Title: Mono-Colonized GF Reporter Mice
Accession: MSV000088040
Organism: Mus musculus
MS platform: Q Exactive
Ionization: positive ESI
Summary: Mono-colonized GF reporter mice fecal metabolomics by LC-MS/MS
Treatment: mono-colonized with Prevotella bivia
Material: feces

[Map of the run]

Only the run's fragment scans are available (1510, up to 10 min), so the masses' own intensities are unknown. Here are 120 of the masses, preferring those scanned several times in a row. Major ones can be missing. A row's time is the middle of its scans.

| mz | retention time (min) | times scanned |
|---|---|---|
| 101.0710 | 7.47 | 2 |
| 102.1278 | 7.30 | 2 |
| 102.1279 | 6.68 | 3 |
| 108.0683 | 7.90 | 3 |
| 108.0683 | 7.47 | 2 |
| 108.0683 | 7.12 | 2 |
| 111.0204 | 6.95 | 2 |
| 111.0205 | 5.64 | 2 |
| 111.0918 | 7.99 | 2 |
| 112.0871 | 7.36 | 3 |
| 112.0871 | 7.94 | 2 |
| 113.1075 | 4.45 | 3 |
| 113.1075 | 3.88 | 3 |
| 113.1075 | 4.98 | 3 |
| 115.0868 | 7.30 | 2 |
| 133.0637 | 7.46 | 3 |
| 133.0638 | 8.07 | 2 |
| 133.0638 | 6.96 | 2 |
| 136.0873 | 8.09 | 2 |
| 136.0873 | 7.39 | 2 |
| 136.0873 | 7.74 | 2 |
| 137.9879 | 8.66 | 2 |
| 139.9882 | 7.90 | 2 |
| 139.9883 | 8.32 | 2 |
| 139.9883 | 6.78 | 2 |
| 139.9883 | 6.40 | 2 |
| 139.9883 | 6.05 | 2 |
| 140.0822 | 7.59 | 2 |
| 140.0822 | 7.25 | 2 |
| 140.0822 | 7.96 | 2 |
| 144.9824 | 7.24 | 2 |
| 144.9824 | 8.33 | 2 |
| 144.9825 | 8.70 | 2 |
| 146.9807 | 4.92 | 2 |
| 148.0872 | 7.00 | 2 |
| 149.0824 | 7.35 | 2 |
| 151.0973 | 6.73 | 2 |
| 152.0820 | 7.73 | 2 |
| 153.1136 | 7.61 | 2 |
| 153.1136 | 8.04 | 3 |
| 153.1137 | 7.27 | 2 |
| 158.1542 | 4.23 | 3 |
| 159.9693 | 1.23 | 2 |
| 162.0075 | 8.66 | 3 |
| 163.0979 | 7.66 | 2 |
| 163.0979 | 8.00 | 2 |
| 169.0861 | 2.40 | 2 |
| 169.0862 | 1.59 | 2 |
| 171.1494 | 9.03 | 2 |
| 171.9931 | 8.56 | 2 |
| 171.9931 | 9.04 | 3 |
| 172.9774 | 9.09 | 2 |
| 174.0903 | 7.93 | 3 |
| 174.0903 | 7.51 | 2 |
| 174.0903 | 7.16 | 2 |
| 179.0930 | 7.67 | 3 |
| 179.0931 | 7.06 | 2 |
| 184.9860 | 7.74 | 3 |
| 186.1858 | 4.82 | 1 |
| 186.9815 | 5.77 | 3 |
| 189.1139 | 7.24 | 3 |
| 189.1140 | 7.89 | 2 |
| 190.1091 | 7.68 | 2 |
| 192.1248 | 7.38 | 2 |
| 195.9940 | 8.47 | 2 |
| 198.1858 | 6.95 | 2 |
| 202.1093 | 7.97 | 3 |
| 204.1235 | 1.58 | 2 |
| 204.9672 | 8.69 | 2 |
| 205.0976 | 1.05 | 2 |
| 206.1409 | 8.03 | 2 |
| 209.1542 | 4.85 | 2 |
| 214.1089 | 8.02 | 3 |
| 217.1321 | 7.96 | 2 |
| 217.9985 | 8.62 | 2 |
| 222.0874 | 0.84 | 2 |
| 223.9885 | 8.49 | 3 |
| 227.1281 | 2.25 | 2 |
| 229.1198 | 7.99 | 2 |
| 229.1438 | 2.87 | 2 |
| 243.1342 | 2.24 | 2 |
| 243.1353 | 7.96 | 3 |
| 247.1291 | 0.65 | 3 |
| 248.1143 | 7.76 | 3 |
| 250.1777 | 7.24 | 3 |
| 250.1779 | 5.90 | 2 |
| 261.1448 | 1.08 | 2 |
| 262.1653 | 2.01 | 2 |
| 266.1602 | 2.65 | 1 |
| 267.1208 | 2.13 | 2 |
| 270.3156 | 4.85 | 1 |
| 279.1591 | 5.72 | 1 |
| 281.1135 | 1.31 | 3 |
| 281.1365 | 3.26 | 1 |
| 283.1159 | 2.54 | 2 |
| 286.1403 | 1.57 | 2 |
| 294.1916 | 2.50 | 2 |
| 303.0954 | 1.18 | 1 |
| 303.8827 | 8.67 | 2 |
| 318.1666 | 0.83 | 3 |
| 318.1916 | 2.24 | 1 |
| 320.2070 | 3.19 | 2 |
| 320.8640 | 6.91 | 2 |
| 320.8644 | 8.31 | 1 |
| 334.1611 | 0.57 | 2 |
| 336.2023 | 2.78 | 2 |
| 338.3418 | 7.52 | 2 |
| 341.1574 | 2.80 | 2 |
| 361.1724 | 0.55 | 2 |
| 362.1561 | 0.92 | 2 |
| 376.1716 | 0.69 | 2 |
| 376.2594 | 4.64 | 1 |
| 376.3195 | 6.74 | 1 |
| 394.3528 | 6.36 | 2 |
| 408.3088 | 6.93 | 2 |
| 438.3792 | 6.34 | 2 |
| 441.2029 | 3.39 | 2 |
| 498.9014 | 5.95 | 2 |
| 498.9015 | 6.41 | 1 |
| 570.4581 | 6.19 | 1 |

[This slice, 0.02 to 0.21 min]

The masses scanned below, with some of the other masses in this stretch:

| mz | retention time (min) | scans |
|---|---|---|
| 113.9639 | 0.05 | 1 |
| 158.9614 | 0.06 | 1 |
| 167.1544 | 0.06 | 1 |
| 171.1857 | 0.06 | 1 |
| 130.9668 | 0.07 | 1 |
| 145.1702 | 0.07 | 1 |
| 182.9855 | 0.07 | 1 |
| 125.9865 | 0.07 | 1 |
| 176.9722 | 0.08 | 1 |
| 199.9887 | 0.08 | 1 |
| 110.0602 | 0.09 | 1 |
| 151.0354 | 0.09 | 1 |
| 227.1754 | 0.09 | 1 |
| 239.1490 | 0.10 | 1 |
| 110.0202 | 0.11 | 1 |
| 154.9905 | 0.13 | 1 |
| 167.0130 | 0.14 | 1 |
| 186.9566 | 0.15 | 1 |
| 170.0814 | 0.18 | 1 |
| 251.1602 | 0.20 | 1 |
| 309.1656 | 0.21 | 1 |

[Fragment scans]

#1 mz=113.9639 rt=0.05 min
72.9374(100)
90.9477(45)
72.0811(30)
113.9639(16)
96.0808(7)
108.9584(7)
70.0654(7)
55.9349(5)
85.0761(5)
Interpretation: Probably not a sample metabolite as such: iron adduct ion, FeC2H4NO+. This scan alone may not settle the call. (p = 0.95)

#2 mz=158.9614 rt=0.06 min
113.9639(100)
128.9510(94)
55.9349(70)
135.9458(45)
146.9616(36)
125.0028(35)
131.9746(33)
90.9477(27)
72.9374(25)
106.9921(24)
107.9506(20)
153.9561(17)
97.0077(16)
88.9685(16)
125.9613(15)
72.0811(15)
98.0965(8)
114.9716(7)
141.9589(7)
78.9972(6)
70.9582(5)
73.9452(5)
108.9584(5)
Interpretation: Likely salt cluster ion. (p = 0.80)

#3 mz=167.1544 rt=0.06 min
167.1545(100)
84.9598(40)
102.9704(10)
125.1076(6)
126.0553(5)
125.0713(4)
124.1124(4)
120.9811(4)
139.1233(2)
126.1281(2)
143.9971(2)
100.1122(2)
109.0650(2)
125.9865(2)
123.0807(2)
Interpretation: Ion formula probably C10H19N2+. This spectrum alone may not be enough to confirm it.

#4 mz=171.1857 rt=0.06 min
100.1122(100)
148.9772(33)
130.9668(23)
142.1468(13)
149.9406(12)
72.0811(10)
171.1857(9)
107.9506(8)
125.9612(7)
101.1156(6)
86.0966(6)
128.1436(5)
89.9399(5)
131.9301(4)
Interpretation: Ion C10H23N2+, likely [M+H]+ of C10H22N2; structure open. (p = 0.87).
Structure candidates for C10H22N2 [M+H]+, most likely first: 0.17 N,N,N',N'-tetraethylethene-1,2-diamine, CCN(C=CN(CC)CC)CC; 0.83 something else
Annotated peaks: 171.1857 = C10H23N2+ precursor; 128.1436 = C8H18N+ loss of C2H5N; 100.1122 = C6H14N+ loss of C4H9N; 86.0966 = C5H12N+ loss of C5H11N; 72.0811 = C4H10N+ loss of C6H13N

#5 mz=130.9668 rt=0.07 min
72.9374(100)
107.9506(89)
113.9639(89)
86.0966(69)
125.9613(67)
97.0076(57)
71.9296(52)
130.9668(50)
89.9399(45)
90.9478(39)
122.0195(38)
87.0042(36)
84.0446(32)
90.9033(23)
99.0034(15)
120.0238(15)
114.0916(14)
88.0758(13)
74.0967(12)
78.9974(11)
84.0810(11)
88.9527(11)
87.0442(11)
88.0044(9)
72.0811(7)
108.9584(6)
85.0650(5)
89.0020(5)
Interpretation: Probably not a sample metabolite as such: iron adduct ion, FeC2H5NO2+. (p = 0.97)

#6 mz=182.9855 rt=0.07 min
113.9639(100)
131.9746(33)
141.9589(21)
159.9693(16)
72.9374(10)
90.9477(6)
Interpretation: Likely inorganic or metal-containing ion. (p = 0.80)

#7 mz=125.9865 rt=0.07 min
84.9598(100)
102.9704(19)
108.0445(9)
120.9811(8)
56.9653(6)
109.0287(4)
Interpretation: Probably not a sample metabolite as such: calcium adduct ion, CaC3H4NO2+. (p = 0.65)

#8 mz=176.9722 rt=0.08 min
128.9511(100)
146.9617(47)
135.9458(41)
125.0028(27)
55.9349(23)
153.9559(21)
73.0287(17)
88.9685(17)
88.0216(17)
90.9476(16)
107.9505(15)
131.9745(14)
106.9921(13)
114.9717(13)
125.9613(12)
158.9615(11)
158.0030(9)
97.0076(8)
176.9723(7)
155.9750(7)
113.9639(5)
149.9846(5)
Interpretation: Likely inorganic or metal-containing ion. (p = 0.80)

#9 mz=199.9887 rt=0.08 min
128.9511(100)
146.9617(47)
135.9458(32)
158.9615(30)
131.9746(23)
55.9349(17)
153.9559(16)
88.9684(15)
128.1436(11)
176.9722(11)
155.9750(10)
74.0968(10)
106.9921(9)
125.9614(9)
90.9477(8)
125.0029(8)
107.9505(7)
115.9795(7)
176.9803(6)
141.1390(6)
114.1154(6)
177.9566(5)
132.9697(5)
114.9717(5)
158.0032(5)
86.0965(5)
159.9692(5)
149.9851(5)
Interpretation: Likely inorganic or metal-containing ion. (p = 0.80)

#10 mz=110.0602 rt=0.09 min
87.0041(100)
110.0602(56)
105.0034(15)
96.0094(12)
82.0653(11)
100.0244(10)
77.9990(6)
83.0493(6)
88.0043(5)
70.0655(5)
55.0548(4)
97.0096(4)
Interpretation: Ion formula C6H8NO+; adduct and structure open. This scan alone may not settle the call. Some main peaks are unassigned, so the spectrum may be mixed.

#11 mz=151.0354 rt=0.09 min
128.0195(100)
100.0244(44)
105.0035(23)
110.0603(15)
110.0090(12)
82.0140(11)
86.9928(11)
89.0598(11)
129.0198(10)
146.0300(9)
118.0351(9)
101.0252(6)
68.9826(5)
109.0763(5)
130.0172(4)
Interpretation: Probably not a sample metabolite as such: magnesium adduct ion, MgC5H7N2O2+. (p = 0.79)

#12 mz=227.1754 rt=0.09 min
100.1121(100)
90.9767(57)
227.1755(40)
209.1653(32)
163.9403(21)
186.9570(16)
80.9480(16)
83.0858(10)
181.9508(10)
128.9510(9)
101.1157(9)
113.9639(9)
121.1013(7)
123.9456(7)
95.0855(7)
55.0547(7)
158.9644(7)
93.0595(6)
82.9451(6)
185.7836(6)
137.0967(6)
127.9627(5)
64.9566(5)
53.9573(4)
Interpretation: Ion formula probably C12H23N2O2+. (p = 0.81).
Structure candidates for C12H22N2O2 [M+H]+, most likely first: 0.24 1,8-diazacyclotetradecane-2,7-dione, O=C1CCCCC(=O)NCCCCCCN1; 0.76 something else
Annotated peaks: 227.1755 = C12H23N2O2+ precursor; 209.1653 = C12H21N2O+ loss of H2O; 137.0967 = C9H13O+ loss of C3H10N2O; 121.1013 = C9H13+; 100.1121 = C6H14N+; 95.0855 = C7H11+; 83.0858 = C6H11+; 55.0547 = C4H7+

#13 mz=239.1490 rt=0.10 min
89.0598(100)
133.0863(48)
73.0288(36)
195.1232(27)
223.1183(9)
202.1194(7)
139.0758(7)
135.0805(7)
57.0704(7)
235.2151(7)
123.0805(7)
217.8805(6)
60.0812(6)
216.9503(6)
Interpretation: [M+H]+ of C10H22O6, probably pentaethylene glycol, OCCOCCOCCOCCOCCO. (p = 0.85). Class: Organooxygen compounds.
Structure candidates for C10H22O6 [M+H]+, most likely first: 0.85 pentaethylene glycol, OCCOCCOCCOCCOCCO; 0.15 something else
Annotated peaks: 223.1183 = C9H19O6+ loss of CH4; 195.1232 = C8H19O5+ loss of C2H4O; 139.0758 = C8H11O2+; 135.0805 = C9H11O+; 133.0863 = C6H13O3+ from *CCOCCOCCO; 123.0805 = C8H11O+; 89.0598 = C4H9O2+ from *CCOCCO; 73.0288 = C3H5O2+; 57.0704 = C4H9+

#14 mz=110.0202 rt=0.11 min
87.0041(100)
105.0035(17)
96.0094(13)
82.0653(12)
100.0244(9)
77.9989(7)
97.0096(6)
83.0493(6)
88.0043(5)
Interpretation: Likely inorganic or metal-containing ion. (p = 0.91)

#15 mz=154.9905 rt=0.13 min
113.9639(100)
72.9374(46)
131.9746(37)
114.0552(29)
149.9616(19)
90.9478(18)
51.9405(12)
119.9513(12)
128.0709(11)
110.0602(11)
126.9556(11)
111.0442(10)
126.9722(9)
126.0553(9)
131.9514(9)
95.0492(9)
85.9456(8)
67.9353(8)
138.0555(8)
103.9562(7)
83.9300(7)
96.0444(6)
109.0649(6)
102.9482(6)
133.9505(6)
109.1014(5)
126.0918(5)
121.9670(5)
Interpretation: Probably not a sample metabolite as such: iron adduct ion, FeC4H7N2O+. (p = 0.97)

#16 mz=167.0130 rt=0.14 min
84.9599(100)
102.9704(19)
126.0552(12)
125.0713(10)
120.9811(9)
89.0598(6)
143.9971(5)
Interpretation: Likely inorganic or metal-containing ion. (p = 0.80)

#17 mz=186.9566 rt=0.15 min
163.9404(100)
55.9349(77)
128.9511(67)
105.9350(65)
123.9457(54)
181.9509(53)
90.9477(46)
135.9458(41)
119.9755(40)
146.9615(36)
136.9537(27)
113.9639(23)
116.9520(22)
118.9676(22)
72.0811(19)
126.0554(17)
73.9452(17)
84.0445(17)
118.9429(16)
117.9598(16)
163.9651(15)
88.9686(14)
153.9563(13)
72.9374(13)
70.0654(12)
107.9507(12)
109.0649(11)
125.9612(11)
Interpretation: Likely inorganic or metal-containing ion. (p = 0.80)

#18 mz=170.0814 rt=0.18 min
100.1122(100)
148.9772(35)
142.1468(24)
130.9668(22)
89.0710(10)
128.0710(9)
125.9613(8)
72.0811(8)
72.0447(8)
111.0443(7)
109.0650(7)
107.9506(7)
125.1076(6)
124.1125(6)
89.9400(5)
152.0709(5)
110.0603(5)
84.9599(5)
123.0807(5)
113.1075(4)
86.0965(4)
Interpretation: Ion formula probably C8H12NO3+. This scan alone may not settle the call. Some main peaks are unassigned, so the spectrum may be mixed.

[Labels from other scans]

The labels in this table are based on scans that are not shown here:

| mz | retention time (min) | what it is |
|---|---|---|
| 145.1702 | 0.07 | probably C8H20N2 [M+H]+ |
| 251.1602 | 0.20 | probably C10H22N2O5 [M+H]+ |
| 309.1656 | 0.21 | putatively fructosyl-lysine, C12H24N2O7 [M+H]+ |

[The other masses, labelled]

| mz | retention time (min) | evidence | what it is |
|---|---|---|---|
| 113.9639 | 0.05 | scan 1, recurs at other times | probably an iron adduct ion (perhaps background, or a peak's tail) |
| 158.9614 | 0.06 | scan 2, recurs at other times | probably a salt cluster ion (perhaps background, or a peak's tail) |
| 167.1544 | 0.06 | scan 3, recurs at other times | tentatively C10H19N2+ (perhaps background, or a peak's tail) |
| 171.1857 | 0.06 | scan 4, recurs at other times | probably C10H22N2 [M+H]+ (perhaps background, or a peak's tail) |
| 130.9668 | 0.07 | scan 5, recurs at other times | probably an iron adduct ion (perhaps background, or a peak's tail) |
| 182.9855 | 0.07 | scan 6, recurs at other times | probably an inorganic or metal-containing ion (perhaps background, or a peak's tail) |
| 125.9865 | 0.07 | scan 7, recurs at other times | probably a calcium adduct ion (perhaps background, or a peak's tail) |
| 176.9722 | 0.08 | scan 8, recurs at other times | probably an inorganic or metal-containing ion (perhaps background, or a peak's tail) |
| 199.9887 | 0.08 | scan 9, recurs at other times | probably an inorganic or metal-containing ion (perhaps background, or a peak's tail) |
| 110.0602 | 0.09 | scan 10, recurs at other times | probably C6H8NO+ (the spectrum may be mixed) (perhaps background, or a peak's tail) |
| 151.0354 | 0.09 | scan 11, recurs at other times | probably a magnesium adduct ion (perhaps background, or a peak's tail) |
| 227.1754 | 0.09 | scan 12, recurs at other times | tentatively C12H23N2O2+ (perhaps background, or a peak's tail) |
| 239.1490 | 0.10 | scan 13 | likely pentaethylene glycol, C10H22O6 [M+H]+, usually a lab contaminant |
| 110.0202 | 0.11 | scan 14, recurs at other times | probably an inorganic or metal-containing ion (perhaps background, or a peak's tail) |
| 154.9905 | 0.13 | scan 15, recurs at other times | probably an iron adduct ion (perhaps background, or a peak's tail) |
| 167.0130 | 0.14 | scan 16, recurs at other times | probably an inorganic or metal-containing ion (perhaps background, or a peak's tail) |
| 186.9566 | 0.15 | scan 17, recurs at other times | probably an inorganic or metal-containing ion (perhaps background, or a peak's tail) |
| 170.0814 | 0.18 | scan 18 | tentatively C8H12NO3+ (the spectrum may be mixed) |